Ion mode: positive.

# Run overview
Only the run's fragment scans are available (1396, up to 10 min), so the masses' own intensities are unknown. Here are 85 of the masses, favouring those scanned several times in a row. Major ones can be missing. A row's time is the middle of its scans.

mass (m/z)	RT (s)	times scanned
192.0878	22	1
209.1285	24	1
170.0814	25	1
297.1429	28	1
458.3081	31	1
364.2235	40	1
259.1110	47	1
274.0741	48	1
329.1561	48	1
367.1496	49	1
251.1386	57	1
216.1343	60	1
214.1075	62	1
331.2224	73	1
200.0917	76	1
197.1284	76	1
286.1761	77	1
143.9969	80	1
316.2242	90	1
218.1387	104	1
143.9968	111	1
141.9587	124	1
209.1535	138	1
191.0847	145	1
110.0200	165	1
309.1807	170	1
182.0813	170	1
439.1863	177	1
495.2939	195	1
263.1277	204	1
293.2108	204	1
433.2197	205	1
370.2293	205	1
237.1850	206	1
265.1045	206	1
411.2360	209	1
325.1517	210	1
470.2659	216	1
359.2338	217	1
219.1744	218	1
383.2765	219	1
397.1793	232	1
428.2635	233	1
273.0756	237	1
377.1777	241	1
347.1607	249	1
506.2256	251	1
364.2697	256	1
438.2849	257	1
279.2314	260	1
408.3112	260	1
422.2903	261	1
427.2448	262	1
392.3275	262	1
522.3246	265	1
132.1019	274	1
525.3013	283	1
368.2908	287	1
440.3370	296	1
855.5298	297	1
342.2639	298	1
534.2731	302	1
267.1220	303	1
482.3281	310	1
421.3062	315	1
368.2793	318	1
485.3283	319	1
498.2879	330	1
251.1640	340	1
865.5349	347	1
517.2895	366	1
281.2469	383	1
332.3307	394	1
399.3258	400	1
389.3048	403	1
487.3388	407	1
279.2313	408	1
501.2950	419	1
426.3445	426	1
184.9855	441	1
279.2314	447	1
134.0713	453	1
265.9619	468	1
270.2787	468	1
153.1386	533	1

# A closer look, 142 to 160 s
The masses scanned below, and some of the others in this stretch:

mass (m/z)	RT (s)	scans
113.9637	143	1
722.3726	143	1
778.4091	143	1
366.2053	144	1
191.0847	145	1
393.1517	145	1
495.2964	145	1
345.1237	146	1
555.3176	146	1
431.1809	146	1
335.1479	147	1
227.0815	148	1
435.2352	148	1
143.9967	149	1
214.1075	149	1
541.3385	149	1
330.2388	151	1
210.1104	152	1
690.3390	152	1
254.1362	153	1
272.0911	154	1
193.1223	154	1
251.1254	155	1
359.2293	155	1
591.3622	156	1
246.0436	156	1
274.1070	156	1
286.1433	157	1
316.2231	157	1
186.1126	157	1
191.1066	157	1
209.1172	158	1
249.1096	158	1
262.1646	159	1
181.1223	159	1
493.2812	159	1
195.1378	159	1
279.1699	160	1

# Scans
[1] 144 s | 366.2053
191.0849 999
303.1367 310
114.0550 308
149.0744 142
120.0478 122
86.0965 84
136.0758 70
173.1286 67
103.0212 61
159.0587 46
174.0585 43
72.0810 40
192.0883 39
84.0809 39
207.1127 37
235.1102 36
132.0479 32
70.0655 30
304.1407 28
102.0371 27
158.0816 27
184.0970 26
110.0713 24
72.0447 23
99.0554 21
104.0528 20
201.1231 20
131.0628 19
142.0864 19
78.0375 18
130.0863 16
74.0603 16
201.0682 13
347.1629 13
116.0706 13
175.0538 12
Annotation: Ranked ion formulas (unconfirmed): C15H32N3O5S+ 0.25. Low-mass fragments fit 136.0758 C8H10NO+, 114.0550 C5H8NO2+, 86.0965 C5H12N+.

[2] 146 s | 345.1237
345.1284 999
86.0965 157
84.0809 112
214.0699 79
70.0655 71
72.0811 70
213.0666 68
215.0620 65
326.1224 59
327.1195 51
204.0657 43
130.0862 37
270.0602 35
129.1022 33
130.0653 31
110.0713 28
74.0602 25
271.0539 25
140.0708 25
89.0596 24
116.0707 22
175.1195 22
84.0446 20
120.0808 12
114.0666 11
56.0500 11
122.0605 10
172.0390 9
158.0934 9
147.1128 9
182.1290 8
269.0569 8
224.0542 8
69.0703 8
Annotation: Low-mass fragments fit 147.1128 C6H15N2O2+, 140.0708 C7H10NO2+, 130.0653 C9H8N+, 122.0605 C7H8NO+, 120.0808 C8H10N+, 116.0707 C5H10NO2+, 110.0713 C5H8N3+, 89.0596 C4H9O2+, 86.0965 C5H12N+, 84.0809 C5H10N+, 84.0446 C4H6NO+, 74.0602 C3H8NO+, 72.0811 C4H10N+, 70.0655 C4H8N+, 56.0500 C3H6N+.

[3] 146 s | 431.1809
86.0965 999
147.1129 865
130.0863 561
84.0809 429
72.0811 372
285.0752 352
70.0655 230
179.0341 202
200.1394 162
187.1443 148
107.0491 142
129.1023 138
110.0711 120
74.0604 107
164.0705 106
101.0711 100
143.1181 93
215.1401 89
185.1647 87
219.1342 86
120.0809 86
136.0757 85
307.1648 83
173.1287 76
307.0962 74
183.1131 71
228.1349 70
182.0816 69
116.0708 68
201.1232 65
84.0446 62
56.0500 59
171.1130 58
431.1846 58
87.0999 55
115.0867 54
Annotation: Likely formula C22H26N2O7 ([M+H]+, ion C22H27N2O7+). Estimated probability 0.89.
Fragment ions:
  56.0500 C3H6N+
  70.0655 C4H8N+
  72.0811 C4H10N+
  74.0604 C3H8NO+
  84.0446 C4H6NO+
  84.0809 C5H10N+
  86.0965 C5H12N+
  101.0711 C4H9N2O+
  107.0491 C7H7O+
  115.0867 C5H11N2O+
  116.0708 C5H10NO2+
  120.0809 C8H10N+
  129.1023 C6H13N2O+
  130.0863 C6H12NO2+
  136.0757 C8H10NO+
  143.1181 C7H15N2O+
  147.1129 C6H15N2O2+
  164.0705 C9H10NO2+
  171.1130 C8H15N2O2+
  173.1287 C8H17N2O2+
  179.0341 C9H7O4+
  182.0816 C9H12NO3+
  183.1131 C9H15N2O2+
  185.1647 C10H21N2O+
  187.1443 C9H19N2O2+
  201.1232 C9H17N2O3+
  215.1401 C10H19N2O3+
  219.1342 C9H19N2O4+
  285.0752 C16H13O5+
  307.0962 C19H15O4+
  307.1648 C16H23N2O4+
  431.1846 precursor

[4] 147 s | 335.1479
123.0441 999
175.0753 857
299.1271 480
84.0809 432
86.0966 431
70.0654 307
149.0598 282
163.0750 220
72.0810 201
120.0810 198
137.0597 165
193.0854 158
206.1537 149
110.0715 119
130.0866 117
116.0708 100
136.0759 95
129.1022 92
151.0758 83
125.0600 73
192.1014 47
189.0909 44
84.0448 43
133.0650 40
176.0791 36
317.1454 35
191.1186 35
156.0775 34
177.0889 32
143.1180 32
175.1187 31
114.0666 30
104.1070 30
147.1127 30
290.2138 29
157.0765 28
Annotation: Neutral losses: 2 H2O to 299.1271. Low-mass fragments fit 136.0759 C8H10NO+, 130.0866 C6H12NO2+, 125.0600 C7H9O2+, 123.0441 C7H7O2+, 120.0810 C8H10N+, 116.0708 C5H10NO2+, 86.0966 C5H12N+, 84.0809 C5H10N+, 72.0810 C4H10N+, 70.0654 C4H8N+.

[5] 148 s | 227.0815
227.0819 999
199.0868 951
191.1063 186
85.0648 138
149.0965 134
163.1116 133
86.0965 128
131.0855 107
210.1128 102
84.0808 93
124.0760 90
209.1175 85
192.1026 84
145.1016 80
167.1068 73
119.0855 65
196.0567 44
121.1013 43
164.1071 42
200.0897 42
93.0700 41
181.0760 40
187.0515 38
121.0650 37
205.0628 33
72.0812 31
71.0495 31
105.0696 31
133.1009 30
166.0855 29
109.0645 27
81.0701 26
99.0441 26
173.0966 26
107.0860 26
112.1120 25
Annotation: Tentative composition C13H11N2O2+. Estimated probability 0.69.
Fragment ions:
  131.0855 C10H11+ (C3N2O2 lost)
  181.0760 C12H9N2+ (CH2O2 lost)
  199.0868 C12H11N2O+ (CO lost)
  227.0819 precursor

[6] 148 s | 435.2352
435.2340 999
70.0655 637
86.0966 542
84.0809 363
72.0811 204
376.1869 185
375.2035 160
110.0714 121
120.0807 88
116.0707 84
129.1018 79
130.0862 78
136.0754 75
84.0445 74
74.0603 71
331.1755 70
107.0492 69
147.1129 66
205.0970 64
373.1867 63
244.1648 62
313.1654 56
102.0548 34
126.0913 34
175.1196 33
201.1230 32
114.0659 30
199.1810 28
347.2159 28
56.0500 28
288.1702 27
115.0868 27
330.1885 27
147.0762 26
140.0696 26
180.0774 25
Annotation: Ranked ion formulas (unconfirmed): C20H31N6O5+ 0.14. Low-mass fragments fit 147.1129 C6H15N2O2+, 120.0807 C8H10N+, 116.0707 C5H10NO2+, 110.0714 C5H8N3+, 107.0492 C7H7O+, 102.0548 C4H8NO2+, 86.0966 C5H12N+, 84.0809 C5H10N+, 84.0445 C4H6NO+, 74.0603 C3H8NO+, 72.0811 C4H10N+, 70.0655 C4H8N+.

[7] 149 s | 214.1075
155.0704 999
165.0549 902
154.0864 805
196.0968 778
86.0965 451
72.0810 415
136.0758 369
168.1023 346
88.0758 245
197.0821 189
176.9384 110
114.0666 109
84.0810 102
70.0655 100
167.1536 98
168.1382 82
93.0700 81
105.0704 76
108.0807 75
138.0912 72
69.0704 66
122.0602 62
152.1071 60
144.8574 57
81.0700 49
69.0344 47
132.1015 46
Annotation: The ion is C10H16NO4+. Estimated probability 1.00.
Fragment ions:
  69.0344 C4H5O+
  69.0704 C5H9+
  70.0655 C4H8N+
  72.0810 C4H10N+
  81.0700 C6H9+
  84.0810 C5H10N+
  86.0965 C5H12N+
  88.0758 C4H10NO+
  93.0700 C7H9+
  105.0704 C8H9+
  108.0807 C7H10N+
  122.0602 C7H8NO+ (C3H8O3 lost)
  132.1015 C6H14NO2+ (C4H2O2 lost)
  136.0758 C8H10NO+ (C2H6O3 lost)
  138.0912 C8H12NO+ (C2H4O3 lost)
  152.1071 C9H14NO+ (CH2O3 lost)
  154.0864 C8H12NO2+ (C2H4O2 lost)
  155.0704 C8H11O3+ (C2H5NO lost)
  165.0549 C9H9O3+
  168.1023 C9H14NO2+ (CH2O2 lost)
  196.0968 C10H14NO3+ (H2O lost)

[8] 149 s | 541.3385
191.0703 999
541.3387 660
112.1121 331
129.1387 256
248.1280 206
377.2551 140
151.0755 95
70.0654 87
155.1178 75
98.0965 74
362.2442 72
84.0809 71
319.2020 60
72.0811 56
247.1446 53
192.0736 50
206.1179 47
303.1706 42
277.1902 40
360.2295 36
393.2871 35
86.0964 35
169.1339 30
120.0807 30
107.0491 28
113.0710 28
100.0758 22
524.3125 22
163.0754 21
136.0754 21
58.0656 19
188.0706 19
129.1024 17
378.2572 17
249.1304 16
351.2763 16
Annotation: Likely formula C30H44N4O5 ([M+H]+, ion C30H45N4O5+). Estimated probability 0.90.
Fragment ions:
  70.0654 C4H8N+
  72.0811 C4H10N+
  84.0809 C5H10N+
  98.0965 C6H12N+
  112.1121 C7H14N+
  129.1387 C7H17N2+
  151.0755 C9H11O2+
  155.1178 C8H15N2O+
  191.0703 C11H11O3+
  206.1179 C12H16NO2+
  247.1446 C14H19N2O2+
  248.1280 C14H18NO3+
  303.1706 C17H23N2O3+
  319.2020 C18H27N2O3+
  362.2442 C20H32N3O3+
  377.2551 C20H33N4O3+
  541.3387 precursor

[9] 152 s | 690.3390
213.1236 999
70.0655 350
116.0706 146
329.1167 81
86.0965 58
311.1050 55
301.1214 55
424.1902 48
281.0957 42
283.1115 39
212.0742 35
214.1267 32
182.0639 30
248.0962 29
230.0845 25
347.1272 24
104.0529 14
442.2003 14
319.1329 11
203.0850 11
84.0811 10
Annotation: Likely formula C30H51N5O11S ([M+H]+, ion C30H52N5O11S+). Estimated probability 0.89.
Ranked candidates for C30H51N5O11S [M+H]+:
  CSCCC(NCC(=O)C(O)C(O)C(O)CO)C(=O)NC(C)C(=O)NC(CC(C)C)C(=O)N1CCCC1C(=O)N1CCCC1C(=O)O (in silico) (0.20)
  not listed (0.80)
Fragment ions:
  70.0655 C4H8N+
  86.0965 C5H12N+
  116.0706 C5H10NO2+
  213.1236 C10H17N2O3+
  424.1902 C20H30N3O5S+

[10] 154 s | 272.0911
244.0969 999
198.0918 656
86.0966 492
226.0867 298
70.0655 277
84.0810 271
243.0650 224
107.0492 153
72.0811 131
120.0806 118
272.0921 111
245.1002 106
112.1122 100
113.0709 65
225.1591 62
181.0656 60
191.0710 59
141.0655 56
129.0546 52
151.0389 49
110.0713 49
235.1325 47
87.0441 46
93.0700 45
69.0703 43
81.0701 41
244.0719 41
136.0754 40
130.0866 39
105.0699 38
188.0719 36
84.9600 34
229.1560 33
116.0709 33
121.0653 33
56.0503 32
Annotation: Likely formula C15H13NO4 ([M+H]+, ion C15H14NO4+). Estimated probability 0.72.
Fragment ions:
  69.0703 C5H9+
  70.0655 C4H8N+
  81.0701 C6H9+
  87.0441 C4H7O2+
  93.0700 C7H9+
  107.0492 C7H7O+
  120.0806 C8H10N+
  129.0546 C6H9O3+
  151.0389 C8H7O3+
  181.0656 C13H9O+ (C2H5NO3 lost)
  191.0710 C11H11O3+ (C4H3NO lost)
  198.0918 C13H12NO+ (C2H2O3 lost)
  226.0867 C14H12NO2+ (CH2O2 lost)
  243.0650 C14H11O4+ (CH3N lost)
  244.0969 C14H14NO3+ (CO lost)
  272.0921 precursor

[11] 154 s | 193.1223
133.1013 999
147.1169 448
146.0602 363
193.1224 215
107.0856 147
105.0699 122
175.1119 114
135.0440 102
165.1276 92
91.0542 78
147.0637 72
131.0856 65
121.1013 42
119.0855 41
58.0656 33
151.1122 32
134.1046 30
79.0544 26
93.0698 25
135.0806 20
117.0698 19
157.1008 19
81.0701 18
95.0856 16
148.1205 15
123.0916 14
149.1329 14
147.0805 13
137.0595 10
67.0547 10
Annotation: The ion is C12H17O2+. Estimated probability 1.00.
Fragment ions:
  91.0542 C7H7+
  105.0699 C8H9+ (C4H8O2 lost)
  107.0856 C8H11+ (C4H6O2 lost)
  119.0855 C9H11+ (C3H6O2 lost)
  121.1013 C9H13+ (C3H4O2 lost)
  131.0856 C10H11+ (C2H6O2 lost)
  133.1013 C10H13+ (C2H4O2 lost)
  135.0440 C8H7O2+ (C4H10 lost)
  147.1169 C11H15+ (CH2O2 lost)
  165.1276 C11H17O+ (CO lost)
  175.1119 C12H15O+ (H2O lost)
  193.1224 precursor

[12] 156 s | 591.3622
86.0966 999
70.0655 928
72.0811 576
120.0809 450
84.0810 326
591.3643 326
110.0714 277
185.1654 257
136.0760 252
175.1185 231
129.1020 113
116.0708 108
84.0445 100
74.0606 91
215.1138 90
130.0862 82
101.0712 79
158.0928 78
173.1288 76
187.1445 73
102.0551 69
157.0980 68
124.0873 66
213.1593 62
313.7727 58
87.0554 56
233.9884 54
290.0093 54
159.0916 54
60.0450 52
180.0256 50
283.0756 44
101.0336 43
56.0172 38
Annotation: Low-mass fragments fit 173.1288 C8H17N2O2+, 159.0916 C10H11N2+, 136.0760 C8H10NO+, 120.0809 C8H10N+, 116.0708 C5H10NO2+, 110.0714 C5H8N3+, 102.0551 C4H8NO2+, 101.0712 C4H9N2O+, 87.0554 C3H7N2O+, 86.0966 C5H12N+, 84.0810 C5H10N+, 84.0445 C4H6NO+, 74.0606 C3H8NO+, 72.0811 C4H10N+, 70.0655 C4H8N+, 60.0450 C2H6NO+.

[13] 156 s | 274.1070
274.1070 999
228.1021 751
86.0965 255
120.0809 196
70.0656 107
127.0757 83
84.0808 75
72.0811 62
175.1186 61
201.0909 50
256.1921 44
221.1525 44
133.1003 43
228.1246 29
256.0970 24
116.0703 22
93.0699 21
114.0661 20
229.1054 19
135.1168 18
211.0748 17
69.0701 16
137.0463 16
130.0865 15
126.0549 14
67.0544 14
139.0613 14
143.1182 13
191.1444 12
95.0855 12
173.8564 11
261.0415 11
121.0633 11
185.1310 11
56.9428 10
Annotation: Likely formula C15H15NO4 ([M+H]+, ion C15H16NO4+). Estimated probability 0.92. Class: Carboxylic acids and derivatives.
Fragment ions:
  70.0656 C4H8N+
  72.0811 C4H10N+
  84.0808 C5H10N+
  120.0809 C8H10N+
  127.0757 C7H11O2+
  133.1003 C10H13+
  201.0909 C13H13O2+ (C2H3NO2 lost)
  228.1021 C14H14NO2+ (CH2O2 lost)
  274.1070 precursor

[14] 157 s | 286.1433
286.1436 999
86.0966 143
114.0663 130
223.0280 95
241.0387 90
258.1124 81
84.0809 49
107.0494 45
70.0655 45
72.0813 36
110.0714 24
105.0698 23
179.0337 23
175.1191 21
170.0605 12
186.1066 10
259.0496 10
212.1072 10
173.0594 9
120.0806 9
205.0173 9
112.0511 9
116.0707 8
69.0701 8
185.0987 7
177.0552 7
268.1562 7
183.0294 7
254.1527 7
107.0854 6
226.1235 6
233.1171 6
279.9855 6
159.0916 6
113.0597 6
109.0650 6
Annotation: Neutral losses: C2H4 to 258.1124. Low-mass fragments fit 120.0806 C8H10N+, 116.0707 C5H10NO2+, 114.0663 C4H8N3O+, 110.0714 C5H8N3+, 107.0494 C7H7O+, 105.0698 C8H9+, 86.0966 C5H12N+, 84.0809 C5H10N+, 72.0813 C4H10N+, 70.0655 C4H8N+, 69.0701 C5H9+.

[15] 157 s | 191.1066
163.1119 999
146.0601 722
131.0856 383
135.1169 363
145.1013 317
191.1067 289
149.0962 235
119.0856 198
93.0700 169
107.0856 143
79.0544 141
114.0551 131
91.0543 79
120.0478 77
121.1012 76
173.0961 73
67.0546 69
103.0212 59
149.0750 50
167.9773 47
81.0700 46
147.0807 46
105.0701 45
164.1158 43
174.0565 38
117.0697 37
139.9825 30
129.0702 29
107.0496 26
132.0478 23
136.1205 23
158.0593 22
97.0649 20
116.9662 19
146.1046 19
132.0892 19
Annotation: The ion is C12H15O2+. Estimated probability 0.99.
Fragment ions:
  67.0546 C5H7+
  79.0544 C6H7+
  81.0700 C6H9+
  91.0543 C7H7+
  93.0700 C7H9+ (C5H6O2 lost)
  105.0701 C8H9+ (C4H6O2 lost)
  107.0856 C8H11+ (C4H4O2 lost)
  119.0856 C9H11+ (C3H4O2 lost)
  121.1012 C9H13+ (C3H2O2 lost)
  131.0856 C10H11+ (C2H4O2 lost)
  135.1169 C10H15+ (C2O2 lost)
  145.1013 C11H13+ (CH2O2 lost)
  147.0807 C10H11O+ (C2H4O lost)
  149.0962 C10H13O+ (C2H2O lost)
  163.1119 C11H15O+ (CO lost)
  173.0961 C12H13O+ (H2O lost)
  191.1067 precursor

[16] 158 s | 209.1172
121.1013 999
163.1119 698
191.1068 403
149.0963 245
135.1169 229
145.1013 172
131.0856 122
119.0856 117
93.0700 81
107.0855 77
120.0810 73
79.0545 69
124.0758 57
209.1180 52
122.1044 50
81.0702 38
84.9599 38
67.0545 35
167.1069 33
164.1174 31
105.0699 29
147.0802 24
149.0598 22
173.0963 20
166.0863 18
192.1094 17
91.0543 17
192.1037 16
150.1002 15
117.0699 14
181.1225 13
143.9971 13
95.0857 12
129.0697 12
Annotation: The ion is C12H17O3+. Estimated probability 1.00.
Fragment ions:
  79.0545 C6H7+
  93.0700 C7H9+
  107.0855 C8H11+
  119.0856 C9H11+ (C3H6O3 lost)
  121.1013 C9H13+ (C3H4O3 lost)
  131.0856 C10H11+ (C2H6O3 lost)
  135.1169 C10H15+ (C2H2O3 lost)
  145.1013 C11H13+ (CH2O2 + H2O lost)
  149.0963 C10H13O+ (C2H4O2 lost)
  163.1119 C11H15O+ (CH2O2 lost)
  191.1068 C12H15O2+ (H2O lost)
  209.1180 precursor

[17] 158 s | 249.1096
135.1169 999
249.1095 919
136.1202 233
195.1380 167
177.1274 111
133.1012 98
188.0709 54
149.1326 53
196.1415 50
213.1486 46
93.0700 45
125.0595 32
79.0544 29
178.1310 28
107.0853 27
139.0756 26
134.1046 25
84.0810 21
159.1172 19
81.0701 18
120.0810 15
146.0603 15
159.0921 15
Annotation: The ion is C12H18NaO4+. Another ion of the same compound would help confirm this. Estimated probability 0.97.
Fragment ions:
  93.0700 C7H9+
  133.1012 C10H13+
  135.1169 C10H15+
  249.1095 precursor

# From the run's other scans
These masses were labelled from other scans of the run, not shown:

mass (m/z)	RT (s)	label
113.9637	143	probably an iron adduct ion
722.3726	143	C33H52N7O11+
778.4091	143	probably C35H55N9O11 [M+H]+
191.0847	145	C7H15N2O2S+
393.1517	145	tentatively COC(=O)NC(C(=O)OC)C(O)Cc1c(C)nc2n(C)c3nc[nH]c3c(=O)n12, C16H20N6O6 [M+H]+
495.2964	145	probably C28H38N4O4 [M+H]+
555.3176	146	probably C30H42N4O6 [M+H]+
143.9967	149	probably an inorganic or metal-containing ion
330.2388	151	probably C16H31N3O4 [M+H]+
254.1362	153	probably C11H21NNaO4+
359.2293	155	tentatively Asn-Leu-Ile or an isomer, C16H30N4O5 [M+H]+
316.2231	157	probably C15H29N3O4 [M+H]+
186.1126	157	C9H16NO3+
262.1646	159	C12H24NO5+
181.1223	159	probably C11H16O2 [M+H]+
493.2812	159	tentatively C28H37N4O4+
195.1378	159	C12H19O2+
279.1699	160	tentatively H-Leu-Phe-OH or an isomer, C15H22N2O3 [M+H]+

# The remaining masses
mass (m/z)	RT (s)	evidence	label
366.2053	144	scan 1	not assigned
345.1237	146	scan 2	not assigned
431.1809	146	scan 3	probably C22H26N2O7 [M+H]+
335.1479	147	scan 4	not assigned
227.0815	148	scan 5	tentatively C13H11N2O2+
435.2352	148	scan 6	not assigned
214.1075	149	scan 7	C10H16NO4+
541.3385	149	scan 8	probably C30H44N4O5 [M+H]+
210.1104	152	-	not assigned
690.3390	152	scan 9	probably C30H51N5O11S [M+H]+
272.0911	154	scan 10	probably C15H13NO4 [M+H]+
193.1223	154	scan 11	C12H17O2+
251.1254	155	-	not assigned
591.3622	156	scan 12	not assigned
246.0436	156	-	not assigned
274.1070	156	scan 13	probably C15H15NO4 [M+H]+
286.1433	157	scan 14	not assigned
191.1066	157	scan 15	C12H15O2+
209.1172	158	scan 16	C12H17O3+
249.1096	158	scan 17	probably C12H18NaO4+